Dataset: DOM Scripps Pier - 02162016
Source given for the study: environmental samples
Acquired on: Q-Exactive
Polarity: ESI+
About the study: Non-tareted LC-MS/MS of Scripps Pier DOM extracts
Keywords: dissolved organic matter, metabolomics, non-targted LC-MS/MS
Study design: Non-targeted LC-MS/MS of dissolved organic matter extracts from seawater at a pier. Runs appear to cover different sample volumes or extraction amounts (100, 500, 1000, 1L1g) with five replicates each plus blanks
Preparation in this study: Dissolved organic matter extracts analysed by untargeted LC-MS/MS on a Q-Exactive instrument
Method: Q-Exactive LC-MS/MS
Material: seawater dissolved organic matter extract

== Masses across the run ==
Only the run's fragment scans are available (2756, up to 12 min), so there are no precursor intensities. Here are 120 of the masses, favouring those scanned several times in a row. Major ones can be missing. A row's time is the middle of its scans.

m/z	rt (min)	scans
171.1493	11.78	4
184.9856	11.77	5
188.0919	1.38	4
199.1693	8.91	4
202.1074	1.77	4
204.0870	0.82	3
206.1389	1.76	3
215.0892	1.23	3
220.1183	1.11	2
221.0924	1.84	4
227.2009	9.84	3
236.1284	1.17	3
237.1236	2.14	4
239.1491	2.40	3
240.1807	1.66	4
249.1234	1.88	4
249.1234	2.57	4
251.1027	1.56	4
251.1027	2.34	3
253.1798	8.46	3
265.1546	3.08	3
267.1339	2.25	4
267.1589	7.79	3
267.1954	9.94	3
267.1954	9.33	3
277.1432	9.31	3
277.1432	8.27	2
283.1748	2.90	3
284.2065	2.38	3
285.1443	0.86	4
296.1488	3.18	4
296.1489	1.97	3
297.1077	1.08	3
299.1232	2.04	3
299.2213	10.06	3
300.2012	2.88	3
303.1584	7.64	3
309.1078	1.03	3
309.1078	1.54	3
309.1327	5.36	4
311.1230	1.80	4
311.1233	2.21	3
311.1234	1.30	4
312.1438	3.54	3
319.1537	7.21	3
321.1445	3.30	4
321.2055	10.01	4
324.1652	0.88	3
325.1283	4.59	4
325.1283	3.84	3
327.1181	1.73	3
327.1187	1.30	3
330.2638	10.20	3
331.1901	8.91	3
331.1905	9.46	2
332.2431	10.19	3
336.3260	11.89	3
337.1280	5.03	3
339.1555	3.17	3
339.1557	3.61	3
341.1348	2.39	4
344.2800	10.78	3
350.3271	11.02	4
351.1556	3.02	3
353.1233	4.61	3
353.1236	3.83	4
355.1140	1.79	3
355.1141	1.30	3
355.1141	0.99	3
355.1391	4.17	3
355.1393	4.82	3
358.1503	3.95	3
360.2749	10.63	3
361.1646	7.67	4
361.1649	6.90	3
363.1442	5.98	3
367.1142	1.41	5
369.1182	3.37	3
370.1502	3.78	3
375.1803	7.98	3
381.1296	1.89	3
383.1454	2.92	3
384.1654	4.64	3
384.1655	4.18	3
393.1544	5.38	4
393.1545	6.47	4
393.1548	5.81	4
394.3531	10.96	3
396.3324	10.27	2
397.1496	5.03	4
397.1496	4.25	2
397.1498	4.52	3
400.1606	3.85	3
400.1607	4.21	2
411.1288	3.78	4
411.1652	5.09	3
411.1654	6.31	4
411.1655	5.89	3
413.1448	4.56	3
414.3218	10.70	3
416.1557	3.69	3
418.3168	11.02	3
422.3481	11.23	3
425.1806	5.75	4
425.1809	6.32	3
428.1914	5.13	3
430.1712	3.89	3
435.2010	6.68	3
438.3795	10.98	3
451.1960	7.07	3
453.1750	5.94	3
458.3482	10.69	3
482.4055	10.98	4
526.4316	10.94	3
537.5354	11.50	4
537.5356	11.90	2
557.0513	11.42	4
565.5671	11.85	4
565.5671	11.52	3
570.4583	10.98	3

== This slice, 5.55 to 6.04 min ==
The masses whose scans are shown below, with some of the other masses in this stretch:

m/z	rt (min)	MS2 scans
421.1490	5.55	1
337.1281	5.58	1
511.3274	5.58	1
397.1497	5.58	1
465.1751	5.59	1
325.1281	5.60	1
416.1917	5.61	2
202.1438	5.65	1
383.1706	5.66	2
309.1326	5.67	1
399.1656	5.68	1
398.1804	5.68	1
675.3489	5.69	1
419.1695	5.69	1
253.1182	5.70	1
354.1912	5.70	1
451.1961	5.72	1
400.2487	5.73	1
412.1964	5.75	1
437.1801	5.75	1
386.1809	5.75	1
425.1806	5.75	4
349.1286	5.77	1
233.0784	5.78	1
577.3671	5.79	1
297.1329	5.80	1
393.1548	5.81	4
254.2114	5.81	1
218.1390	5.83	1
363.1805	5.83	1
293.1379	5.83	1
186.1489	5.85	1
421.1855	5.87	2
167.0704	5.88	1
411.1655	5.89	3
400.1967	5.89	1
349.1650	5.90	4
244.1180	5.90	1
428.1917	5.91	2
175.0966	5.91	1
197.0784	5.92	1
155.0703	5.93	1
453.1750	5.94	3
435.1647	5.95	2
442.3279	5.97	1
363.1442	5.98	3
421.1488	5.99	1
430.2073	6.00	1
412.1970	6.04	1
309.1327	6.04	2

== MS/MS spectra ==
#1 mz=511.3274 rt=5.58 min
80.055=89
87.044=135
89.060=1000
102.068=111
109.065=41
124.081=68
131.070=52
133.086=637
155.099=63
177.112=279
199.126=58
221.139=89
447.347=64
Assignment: Candidate ion formulas, none certain: C28H47O8+ 0.63. The first would be C28H46O8 as [M+H]+. Under C28H47O8+: assigned ions: 131.070 C6H11O3+, 109.065 C7H9O+, 87.044 C4H7O2+.

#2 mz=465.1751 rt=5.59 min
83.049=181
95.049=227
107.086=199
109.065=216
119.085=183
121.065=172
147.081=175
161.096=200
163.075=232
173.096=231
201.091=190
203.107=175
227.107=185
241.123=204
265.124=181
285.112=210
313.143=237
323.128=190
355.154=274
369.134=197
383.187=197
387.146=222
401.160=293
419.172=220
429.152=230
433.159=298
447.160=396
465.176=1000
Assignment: Tentative composition C23H29O10+.
Peaks:
  83.049 = C5H7O+
  95.049 = C6H7O+
  107.086 = C8H11+
  109.065 = C7H9O+
  119.085 = C9H11+
  121.065 = C8H9O+
  147.081 = C10H11O+
  161.096 = C11H13O+
  163.075 = C10H11O2+
  173.096 = C12H13O+
  201.091 = C13H13O2+
  203.107 = C13H15O2+
  227.107 = C15H15O2+
  241.123 = C16H17O2+
  285.112 = C17H17O4+
  313.143 = C19H21O4+
  323.128 = C20H19O4+
  355.154 = C21H23O5+
  369.134 = C21H21O6+
  387.146 = C21H23O7+
  401.160 = C22H25O7+
  419.172 = C22H27O8+
  465.176 = C23H29O10+ (precursor)

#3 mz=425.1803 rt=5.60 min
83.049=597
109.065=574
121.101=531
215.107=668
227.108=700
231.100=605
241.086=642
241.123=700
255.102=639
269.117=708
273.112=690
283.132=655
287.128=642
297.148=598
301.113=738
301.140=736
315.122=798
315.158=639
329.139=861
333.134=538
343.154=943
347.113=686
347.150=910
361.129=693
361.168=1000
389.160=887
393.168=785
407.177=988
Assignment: Tentative composition C21H29O9+.
Peaks:
  83.049 = C5H7O+
  109.065 = C7H9O+
  121.101 = C9H13+
  215.107 = C14H15O2+
  227.108 = C15H15O2+
  241.123 = C16H17O2+
  273.112 = C16H17O4+
  283.132 = C18H19O3+
  287.128 = C17H19O4+
  297.148 = C19H21O3+
  315.122 = C18H19O5+
  315.158 = C19H23O4+
  329.139 = C19H21O5+
  333.134 = C18H21O6+
  343.154 = C20H23O5+
  347.113 = C18H19O7+
  347.150 = C19H23O6+
  361.129 = C19H21O7+
  389.160 = C21H25O7+

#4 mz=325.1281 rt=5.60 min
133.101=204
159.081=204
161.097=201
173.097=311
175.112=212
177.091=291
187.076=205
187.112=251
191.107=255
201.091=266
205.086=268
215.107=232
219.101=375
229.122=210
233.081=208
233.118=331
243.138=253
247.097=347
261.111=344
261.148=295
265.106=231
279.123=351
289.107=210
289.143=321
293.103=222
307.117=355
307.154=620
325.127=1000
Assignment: Neutral losses: H2O to 307.117, CH4O to 293.103, CH2O2 to 279.123, CH2O2 + H2O to 261.111. Small ions: 133.101 C10H13+.

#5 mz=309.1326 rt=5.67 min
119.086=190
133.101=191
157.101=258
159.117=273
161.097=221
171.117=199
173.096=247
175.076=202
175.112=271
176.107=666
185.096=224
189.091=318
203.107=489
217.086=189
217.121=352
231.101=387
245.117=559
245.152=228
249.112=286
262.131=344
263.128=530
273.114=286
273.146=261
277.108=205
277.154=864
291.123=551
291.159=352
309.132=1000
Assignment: C16H21O6+; most likely C16H20O6 as [M+H]+. No structure assigned.
Peaks:
  119.086 = C9H11+
  133.101 = C10H13+
  157.101 = C12H13+
  159.117 = C12H15+
  161.097 = C11H13O+
  171.117 = C13H15+
  173.096 = C12H13O+
  175.076 = C11H11O2+
  175.112 = C12H15O+
  185.096 = C13H13O+
  189.091 = C12H13O2+
  203.107 = C13H15O2+
  217.086 = C13H13O3+
  231.101 = C14H15O3+
  245.117 = C15H17O3+
  249.112 = C14H17O4+
  263.128 = C15H19O4+
  277.108 = C15H17O5+
  291.123 = C16H19O5+
  309.132 = C16H21O6+ (precursor)

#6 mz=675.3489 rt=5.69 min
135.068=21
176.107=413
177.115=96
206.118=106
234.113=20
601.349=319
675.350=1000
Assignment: Neutral losses: C2H2O3 to 601.349. Candidate ion formulas, none certain: C35H51N2O11+ 0.16.

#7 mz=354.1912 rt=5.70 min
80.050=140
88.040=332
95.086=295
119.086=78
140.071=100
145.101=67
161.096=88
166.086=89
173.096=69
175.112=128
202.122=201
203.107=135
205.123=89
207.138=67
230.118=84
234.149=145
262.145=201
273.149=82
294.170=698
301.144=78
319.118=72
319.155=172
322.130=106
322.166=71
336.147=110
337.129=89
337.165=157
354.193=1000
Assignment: C18H28NO6+; most likely C18H27NO6 as [M+H]+. No structure assigned.
Peaks:
  80.050 = C5H6N+
  88.040 = C3H6NO2+
  95.086 = C7H11+
  119.086 = C9H11+
  140.071 = C7H10NO2+
  145.101 = C11H13+
  161.096 = C11H13O+
  166.086 = C9H12NO2+
  173.096 = C12H13O+
  175.112 = C12H15O+
  202.122 = C13H16NO+
  203.107 = C13H15O2+
  205.123 = C13H17O2+
  207.138 = C13H19O2+
  234.149 = C14H20NO2+
  262.145 = C15H20NO3+
  273.149 = C17H21O3+
  294.170 = C16H24NO4+
  301.144 = C18H21O4+
  319.155 = C18H23O5+
  322.166 = C17H24NO5+
  337.165 = C18H25O6+
  354.193 = C18H28NO6+ (precursor)
Possible structures for C18H27NO6 [M+H]+ (probability):
  COC(=O)CC1C(C(C)=CC=CC(C)C(=O)OC)CNC1C(=O)OC (in silico): 20%
  not listed: 80%

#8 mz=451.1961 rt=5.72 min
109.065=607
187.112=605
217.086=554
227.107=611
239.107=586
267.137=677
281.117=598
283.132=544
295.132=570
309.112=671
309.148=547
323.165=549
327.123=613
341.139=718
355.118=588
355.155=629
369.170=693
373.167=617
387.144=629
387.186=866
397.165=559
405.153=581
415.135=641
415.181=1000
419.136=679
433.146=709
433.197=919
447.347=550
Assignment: Tentative composition C23H31O9+.
Peaks:
  109.065 = C7H9O+
  187.112 = C13H15O+
  217.086 = C13H13O3+
  227.107 = C15H15O2+
  239.107 = C16H15O2+
  309.148 = C20H21O3+
  323.165 = C21H23O3+
  341.139 = C20H21O5+
  355.118 = C20H19O6+
  355.155 = C21H23O5+
  369.170 = C22H25O5+
  373.167 = C21H25O6+
  387.144 = C21H23O7+
  397.165 = C23H25O6+

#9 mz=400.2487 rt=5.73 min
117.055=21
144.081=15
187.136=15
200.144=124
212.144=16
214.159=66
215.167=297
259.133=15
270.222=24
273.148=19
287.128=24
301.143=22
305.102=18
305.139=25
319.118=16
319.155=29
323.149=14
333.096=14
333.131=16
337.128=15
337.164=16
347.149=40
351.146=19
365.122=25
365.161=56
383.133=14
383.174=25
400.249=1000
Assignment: Tentative composition C24H34NO4+.
Peaks:
  117.055 = C5H9O3+
  144.081 = C10H10N+
  200.144 = C14H18N+
  212.144 = C15H18N+
  214.159 = C15H20N+
  215.167 = C15H21N+•
  259.133 = C16H19O3+
  270.222 = C19H28N+
  273.148 = C17H21O3+
  287.128 = C17H19O4+
  301.143 = C18H21O4+
  400.249 = C24H34NO4+ (precursor)

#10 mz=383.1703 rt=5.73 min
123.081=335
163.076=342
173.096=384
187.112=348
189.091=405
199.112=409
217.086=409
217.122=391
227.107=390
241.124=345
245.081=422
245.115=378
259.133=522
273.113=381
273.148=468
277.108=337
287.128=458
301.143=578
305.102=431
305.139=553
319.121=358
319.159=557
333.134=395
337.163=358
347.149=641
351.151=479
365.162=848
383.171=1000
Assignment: C19H27O8+; most likely C19H26O8 as [M+H]+. No structure assigned.
Peaks:
  123.081 = C8H11O+
  163.076 = C10H11O2+
  173.096 = C12H13O+
  187.112 = C13H15O+
  189.091 = C12H13O2+
  199.112 = C14H15O+
  217.086 = C13H13O3+
  217.122 = C14H17O2+
  259.133 = C16H19O3+
  273.113 = C16H17O4+
  273.148 = C17H21O3+
  277.108 = C15H17O5+
  287.128 = C17H19O4+
  301.143 = C18H21O4+
  305.102 = C16H17O6+
  305.139 = C17H21O5+
  333.134 = C18H21O6+
  347.149 = C19H23O6+
  383.171 = C19H27O8+ (precursor)

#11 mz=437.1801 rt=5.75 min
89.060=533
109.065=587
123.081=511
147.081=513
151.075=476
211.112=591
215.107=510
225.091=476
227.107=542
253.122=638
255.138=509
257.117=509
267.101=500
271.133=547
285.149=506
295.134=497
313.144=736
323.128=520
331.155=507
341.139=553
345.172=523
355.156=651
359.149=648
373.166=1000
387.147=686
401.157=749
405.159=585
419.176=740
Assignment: Tentative composition C22H29O9+. Class: Prenol lipids.
Peaks:
  89.060 = C4H9O2+
  109.065 = C7H9O+
  123.081 = C8H11O+
  147.081 = C10H11O+
  151.075 = C9H11O2+
  211.112 = C15H15O+
  215.107 = C14H15O2+
  225.091 = C15H13O2+
  227.107 = C15H15O2+
  253.122 = C17H17O2+
  255.138 = C17H19O2+
  257.117 = C16H17O3+
  271.133 = C17H19O3+
  285.149 = C18H21O3+
  295.134 = C19H19O3+
  313.144 = C19H21O4+
  323.128 = C20H19O4+
  331.155 = C19H23O5+
  341.139 = C20H21O5+
  345.172 = C20H25O5+
  355.156 = C21H23O5+
  359.149 = C20H23O6+
  373.166 = C21H25O6+
Possible structures for C22H28O9 [M+H]+ (probability):
  holocanthone, CC(=O)OC1C(=O)OC2CC3C(C)=CC(=O)C(O)C3(C)C3C4(O)OCC23C1C(C)C4O: 29%
  not listed: 71%

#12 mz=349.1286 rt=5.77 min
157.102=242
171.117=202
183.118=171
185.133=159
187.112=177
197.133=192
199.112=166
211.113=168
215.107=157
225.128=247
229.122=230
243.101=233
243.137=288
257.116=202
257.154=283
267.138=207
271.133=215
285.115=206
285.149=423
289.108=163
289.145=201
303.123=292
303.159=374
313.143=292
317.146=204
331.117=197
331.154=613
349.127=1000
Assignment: C18H21O7+; most likely C18H20O7 as [M+H]+. No structure assigned.
Peaks:
  157.102 = C12H13+
  171.117 = C13H15+
  183.118 = C14H15+
  185.133 = C14H17+
  187.112 = C13H15O+
  197.133 = C15H17+
  199.112 = C14H15O+
  211.113 = C15H15O+
  215.107 = C14H15O2+
  225.128 = C16H17O+
  229.122 = C15H17O2+
  243.101 = C15H15O3+
  271.133 = C17H19O3+
  289.108 = C16H17O5+
  303.123 = C17H19O5+
  331.117 = C18H19O6+
  349.127 = C18H21O7+ (precursor)

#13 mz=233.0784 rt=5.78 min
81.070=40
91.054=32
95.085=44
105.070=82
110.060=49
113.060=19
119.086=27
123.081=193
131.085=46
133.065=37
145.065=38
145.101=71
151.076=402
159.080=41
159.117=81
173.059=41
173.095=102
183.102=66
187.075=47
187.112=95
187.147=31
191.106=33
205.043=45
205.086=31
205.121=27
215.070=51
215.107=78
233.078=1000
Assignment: C11H14NaO4+; most likely C11H14O4 as [M+Na]+. No structure assigned.
Peaks:
  81.070 = C6H9+
  91.054 = C7H7+
  95.085 = C7H11+
  105.070 = C8H9+
  113.060 = C6H9O2+
  119.086 = C9H11+
  123.081 = C8H11O+
  131.085 = C10H11+
  133.065 = C9H9O+
  145.065 = C10H9O+
  151.076 = C9H11O2+
  159.080 = C11H11O+
  173.059 = C11H9O2+
  233.078 = C11H14NaO4+ (precursor)

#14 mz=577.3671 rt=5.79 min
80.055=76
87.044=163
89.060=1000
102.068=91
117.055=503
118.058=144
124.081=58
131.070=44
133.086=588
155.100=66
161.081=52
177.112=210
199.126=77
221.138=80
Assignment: Small ions: 161.081 C7H13O4+, 133.086 C6H13O3+, 117.055 C5H9O3+, 89.060 C4H9O2+, 87.044 C4H7O2+. Possible markers: 133.086 (polyethylene glycol unit), 89.060 (polyethylene glycol unit).

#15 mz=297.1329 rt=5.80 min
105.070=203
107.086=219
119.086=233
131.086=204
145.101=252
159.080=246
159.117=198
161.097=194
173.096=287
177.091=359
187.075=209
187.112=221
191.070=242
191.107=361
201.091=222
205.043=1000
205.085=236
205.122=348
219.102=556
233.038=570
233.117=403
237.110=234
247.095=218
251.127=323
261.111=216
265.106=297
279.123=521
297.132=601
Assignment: Neutral losses: H2O to 279.123, CH4O to 265.106, CH2O2 to 251.127, CH2O2 + H2O to 233.117. Small ions: 159.117 C12H15+, 145.101 C11H13+, 131.086 C10H11+, 119.086 C9H11+, 107.086 C8H11+, 105.070 C8H9+.

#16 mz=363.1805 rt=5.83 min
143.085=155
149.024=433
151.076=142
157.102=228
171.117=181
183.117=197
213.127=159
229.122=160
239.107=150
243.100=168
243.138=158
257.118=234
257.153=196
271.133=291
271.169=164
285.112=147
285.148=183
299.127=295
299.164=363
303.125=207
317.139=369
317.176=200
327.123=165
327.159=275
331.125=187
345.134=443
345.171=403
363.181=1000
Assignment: C20H27O6+; most likely C20H26O6 as [M+H]+. No structure assigned.
Peaks:
  143.085 = C11H11+
  149.024 = C8H5O3+
  151.076 = C9H11O2+
  157.102 = C12H13+
  171.117 = C13H15+
  183.117 = C14H15+
  213.127 = C15H17O+
  229.122 = C15H17O2+
  243.138 = C16H19O2+
  257.118 = C16H17O3+
  257.153 = C17H21O2+
  271.133 = C17H19O3+
  271.169 = C18H23O2+
  285.112 = C17H17O4+
  285.148 = C18H21O3+
  299.127 = C18H19O4+
  299.164 = C19H23O3+
  317.139 = C18H21O5+
  317.176 = C19H25O4+
  327.159 = C20H23O4+
  345.171 = C20H25O5+
  363.181 = C20H27O6+ (precursor)

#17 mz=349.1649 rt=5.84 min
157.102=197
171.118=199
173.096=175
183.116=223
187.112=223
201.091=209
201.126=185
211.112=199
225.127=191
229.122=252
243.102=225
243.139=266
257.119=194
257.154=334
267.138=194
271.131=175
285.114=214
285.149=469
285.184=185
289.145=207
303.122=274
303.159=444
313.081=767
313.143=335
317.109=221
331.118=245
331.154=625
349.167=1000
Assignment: C19H25O6+; most likely C19H24O6 as [M+H]+. No structure assigned.
Peaks:
  157.102 = C12H13+
  171.118 = C13H15+
  173.096 = C12H13O+
  187.112 = C13H15O+
  201.091 = C13H13O2+
  211.112 = C15H15O+
  225.127 = C16H17O+
  229.122 = C15H17O2+
  243.102 = C15H15O3+
  243.139 = C16H19O2+
  257.154 = C17H21O2+
  267.138 = C18H19O2+
  285.114 = C17H17O4+
  285.149 = C18H21O3+
  289.145 = C17H21O4+
  303.122 = C17H19O5+
  303.159 = C18H23O4+
  313.143 = C19H21O4+
  331.154 = C19H23O5+
  349.167 = C19H25O6+ (precursor)

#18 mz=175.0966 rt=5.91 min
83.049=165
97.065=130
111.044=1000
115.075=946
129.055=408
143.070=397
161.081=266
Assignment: Likely Dimethyl adipate, COC(=O)CCCCC(=O)OC (C8H14O4, [M+H]+).
Peaks:
  83.049 = C5H7O+
  97.065 = C6H9O+
  111.044 = C6H7O2+
  115.075 = C6H11O2+
  129.055 = C6H9O3+
  143.070 = C7H11O3+
  161.081 = C7H13O4+
Possible structures for C8H14O4 [M+H]+ (probability):
  Dimethyl adipate, COC(=O)CCCCC(=O)OC: 75%
  not listed: 25%

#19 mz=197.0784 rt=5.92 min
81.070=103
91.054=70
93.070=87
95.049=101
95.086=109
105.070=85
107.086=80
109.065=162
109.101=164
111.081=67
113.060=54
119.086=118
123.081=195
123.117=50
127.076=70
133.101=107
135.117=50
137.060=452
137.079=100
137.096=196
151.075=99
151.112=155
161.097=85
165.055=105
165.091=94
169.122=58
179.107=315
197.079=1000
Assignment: Comes out with scan 18, and the two masses fit one molecule, C8H14O4, as [M+H]+ there and [M+Na]+ here. Likely Dimethyl adipate, COC(=O)CCCCC(=O)OC (C8H14O4, [M+Na]+). Class: Fatty Acyls. This ion alone may not settle the call.
Peaks:
  81.070 = C6H9+
  91.054 = C7H7+
  93.070 = C7H9+
  95.049 = C6H7O+
  95.086 = C7H11+
  105.070 = C8H9+
  109.065 = C7H9O+
  111.081 = C7H11O+
  113.060 = C6H9O2+
  123.081 = C8H11O+
  127.076 = C7H11O2+
  137.060 = C8H9O2+
  197.079 = C8H14NaO4+ (precursor)

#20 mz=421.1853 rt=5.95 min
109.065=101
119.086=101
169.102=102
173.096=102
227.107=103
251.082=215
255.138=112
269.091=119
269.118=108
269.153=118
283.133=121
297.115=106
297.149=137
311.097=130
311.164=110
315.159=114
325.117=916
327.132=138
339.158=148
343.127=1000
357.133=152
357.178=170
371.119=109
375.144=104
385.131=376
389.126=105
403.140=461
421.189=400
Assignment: Ion formula C22H29O8+; adduct and structure open. A better scan would help confirm this. Much of the strong signal is not assigned to this ion.

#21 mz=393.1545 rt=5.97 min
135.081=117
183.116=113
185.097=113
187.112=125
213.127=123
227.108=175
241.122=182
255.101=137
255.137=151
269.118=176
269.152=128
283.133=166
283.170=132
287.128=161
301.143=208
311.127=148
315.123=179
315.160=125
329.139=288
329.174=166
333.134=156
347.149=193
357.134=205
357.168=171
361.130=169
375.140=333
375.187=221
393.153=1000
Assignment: C20H25O8+; most likely C20H24O8 as [M+H]+. No structure assigned.
Peaks:
  135.081 = C9H11O+
  185.097 = C13H13O+
  187.112 = C13H15O+
  213.127 = C15H17O+
  227.108 = C15H15O2+
  241.122 = C16H17O2+
  255.101 = C16H15O3+
  255.137 = C17H19O2+
  269.118 = C17H17O3+
  283.133 = C18H19O3+
  287.128 = C17H19O4+
  301.143 = C18H21O4+
  311.127 = C19H19O4+
  315.123 = C18H19O5+
  315.160 = C19H23O4+
  329.139 = C19H21O5+
  333.134 = C18H21O6+
  347.149 = C19H23O6+
  357.134 = C20H21O6+
  361.130 = C19H21O7+
  393.153 = C20H25O8+ (precursor)

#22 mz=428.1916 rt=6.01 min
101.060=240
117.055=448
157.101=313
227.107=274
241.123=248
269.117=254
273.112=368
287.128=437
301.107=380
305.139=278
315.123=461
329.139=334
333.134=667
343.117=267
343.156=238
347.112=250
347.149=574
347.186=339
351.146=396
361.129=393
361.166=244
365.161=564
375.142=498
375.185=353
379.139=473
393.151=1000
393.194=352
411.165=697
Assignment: C20H30NO9+; most likely C20H26O9 as [M+NH4]+. No structure assigned.
Peaks:
  101.060 = C5H9O2+
  117.055 = C5H9O3+
  157.101 = C12H13+
  227.107 = C15H15O2+
  269.117 = C17H17O3+
  287.128 = C17H19O4+
  301.107 = C17H17O5+
  305.139 = C17H21O5+
  315.123 = C18H19O5+
  329.139 = C19H21O5+
  333.134 = C18H21O6+
  343.117 = C19H19O6+
  347.112 = C18H19O7+
  347.149 = C19H23O6+
  351.146 = C18H23O7+
  361.129 = C19H21O7+
  365.161 = C19H25O7+
  379.139 = C19H23O8+
  411.165 = C20H27O9+

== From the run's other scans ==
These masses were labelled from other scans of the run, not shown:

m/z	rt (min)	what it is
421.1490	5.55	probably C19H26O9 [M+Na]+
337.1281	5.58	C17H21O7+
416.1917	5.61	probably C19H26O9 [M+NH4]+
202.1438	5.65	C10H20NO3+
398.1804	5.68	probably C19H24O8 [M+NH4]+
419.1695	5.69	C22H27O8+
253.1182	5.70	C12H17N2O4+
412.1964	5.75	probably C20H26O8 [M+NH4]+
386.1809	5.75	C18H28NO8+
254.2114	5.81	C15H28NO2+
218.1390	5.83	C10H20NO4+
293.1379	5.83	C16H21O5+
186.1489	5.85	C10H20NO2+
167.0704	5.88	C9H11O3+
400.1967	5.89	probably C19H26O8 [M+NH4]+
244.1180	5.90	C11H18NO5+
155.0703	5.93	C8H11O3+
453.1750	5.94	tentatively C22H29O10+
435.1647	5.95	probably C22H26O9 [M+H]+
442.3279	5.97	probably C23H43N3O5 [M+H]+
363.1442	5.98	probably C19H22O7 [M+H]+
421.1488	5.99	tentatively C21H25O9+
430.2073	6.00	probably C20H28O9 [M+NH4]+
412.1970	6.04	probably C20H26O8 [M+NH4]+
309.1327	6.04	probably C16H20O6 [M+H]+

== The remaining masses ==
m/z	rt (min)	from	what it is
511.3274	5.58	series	probably an ethoxylated polymer, one of a series 44.026 Da apart in neutral mass
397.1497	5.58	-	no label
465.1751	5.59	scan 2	tentatively C23H29O10+
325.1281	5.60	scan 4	no label
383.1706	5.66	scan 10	probably C19H26O8 [M+H]+
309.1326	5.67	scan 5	probably C16H20O6 [M+H]+
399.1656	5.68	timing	probably [M+H]+ of the molecule that gives 416.1917 (C19H26O9)
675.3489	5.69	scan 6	no label
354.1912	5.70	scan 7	probably C18H27NO6 [M+H]+
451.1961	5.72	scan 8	tentatively C23H31O9+
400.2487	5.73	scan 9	tentatively C24H34NO4+
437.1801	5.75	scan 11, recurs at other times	tentatively C22H29O9+ (perhaps background, or a peak's tail)
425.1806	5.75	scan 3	tentatively C21H29O9+
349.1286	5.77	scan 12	probably C18H20O7 [M+H]+
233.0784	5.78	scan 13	probably C11H14O4 [M+Na]+
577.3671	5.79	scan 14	no label
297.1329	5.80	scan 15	no label
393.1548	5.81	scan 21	probably C20H24O8 [M+H]+
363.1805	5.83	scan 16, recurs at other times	probably C20H26O6 [M+H]+ (perhaps background, or a peak's tail)
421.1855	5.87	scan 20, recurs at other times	probably C22H29O8+ (the spectrum may be mixed) (perhaps background, or a peak's tail)
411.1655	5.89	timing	probably [M+H]+ of the molecule that gives 428.1917 (C20H26O9)
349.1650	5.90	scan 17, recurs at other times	probably C19H24O6 [M+H]+ (perhaps background, or a peak's tail)
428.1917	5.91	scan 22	probably C20H26O9 [M+NH4]+
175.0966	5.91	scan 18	likely Dimethyl adipate, C8H14O4 [M+H]+, usually a lab contaminant
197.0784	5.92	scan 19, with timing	probably [M+Na]+ of the molecule that gives 175.0966 (likely Dimethyl adipate), usually a lab contaminant

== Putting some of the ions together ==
- At 5.61 min, 2 masses probably come from one molecule, C19H26O9: 416.1917 [M+NH4]+ and 399.1656 [M+H]+.
- At 5.91 min, 2 masses probably come from one molecule, C20H26O9: 428.1917 [M+NH4]+ and 411.1655 [M+H]+.
- At 5.91 min, 2 masses probably come from one molecule, likely Dimethyl adipate (C8H14O4), usually a lab contaminant: 175.0966 [M+H]+ and 197.0784 [M+Na]+.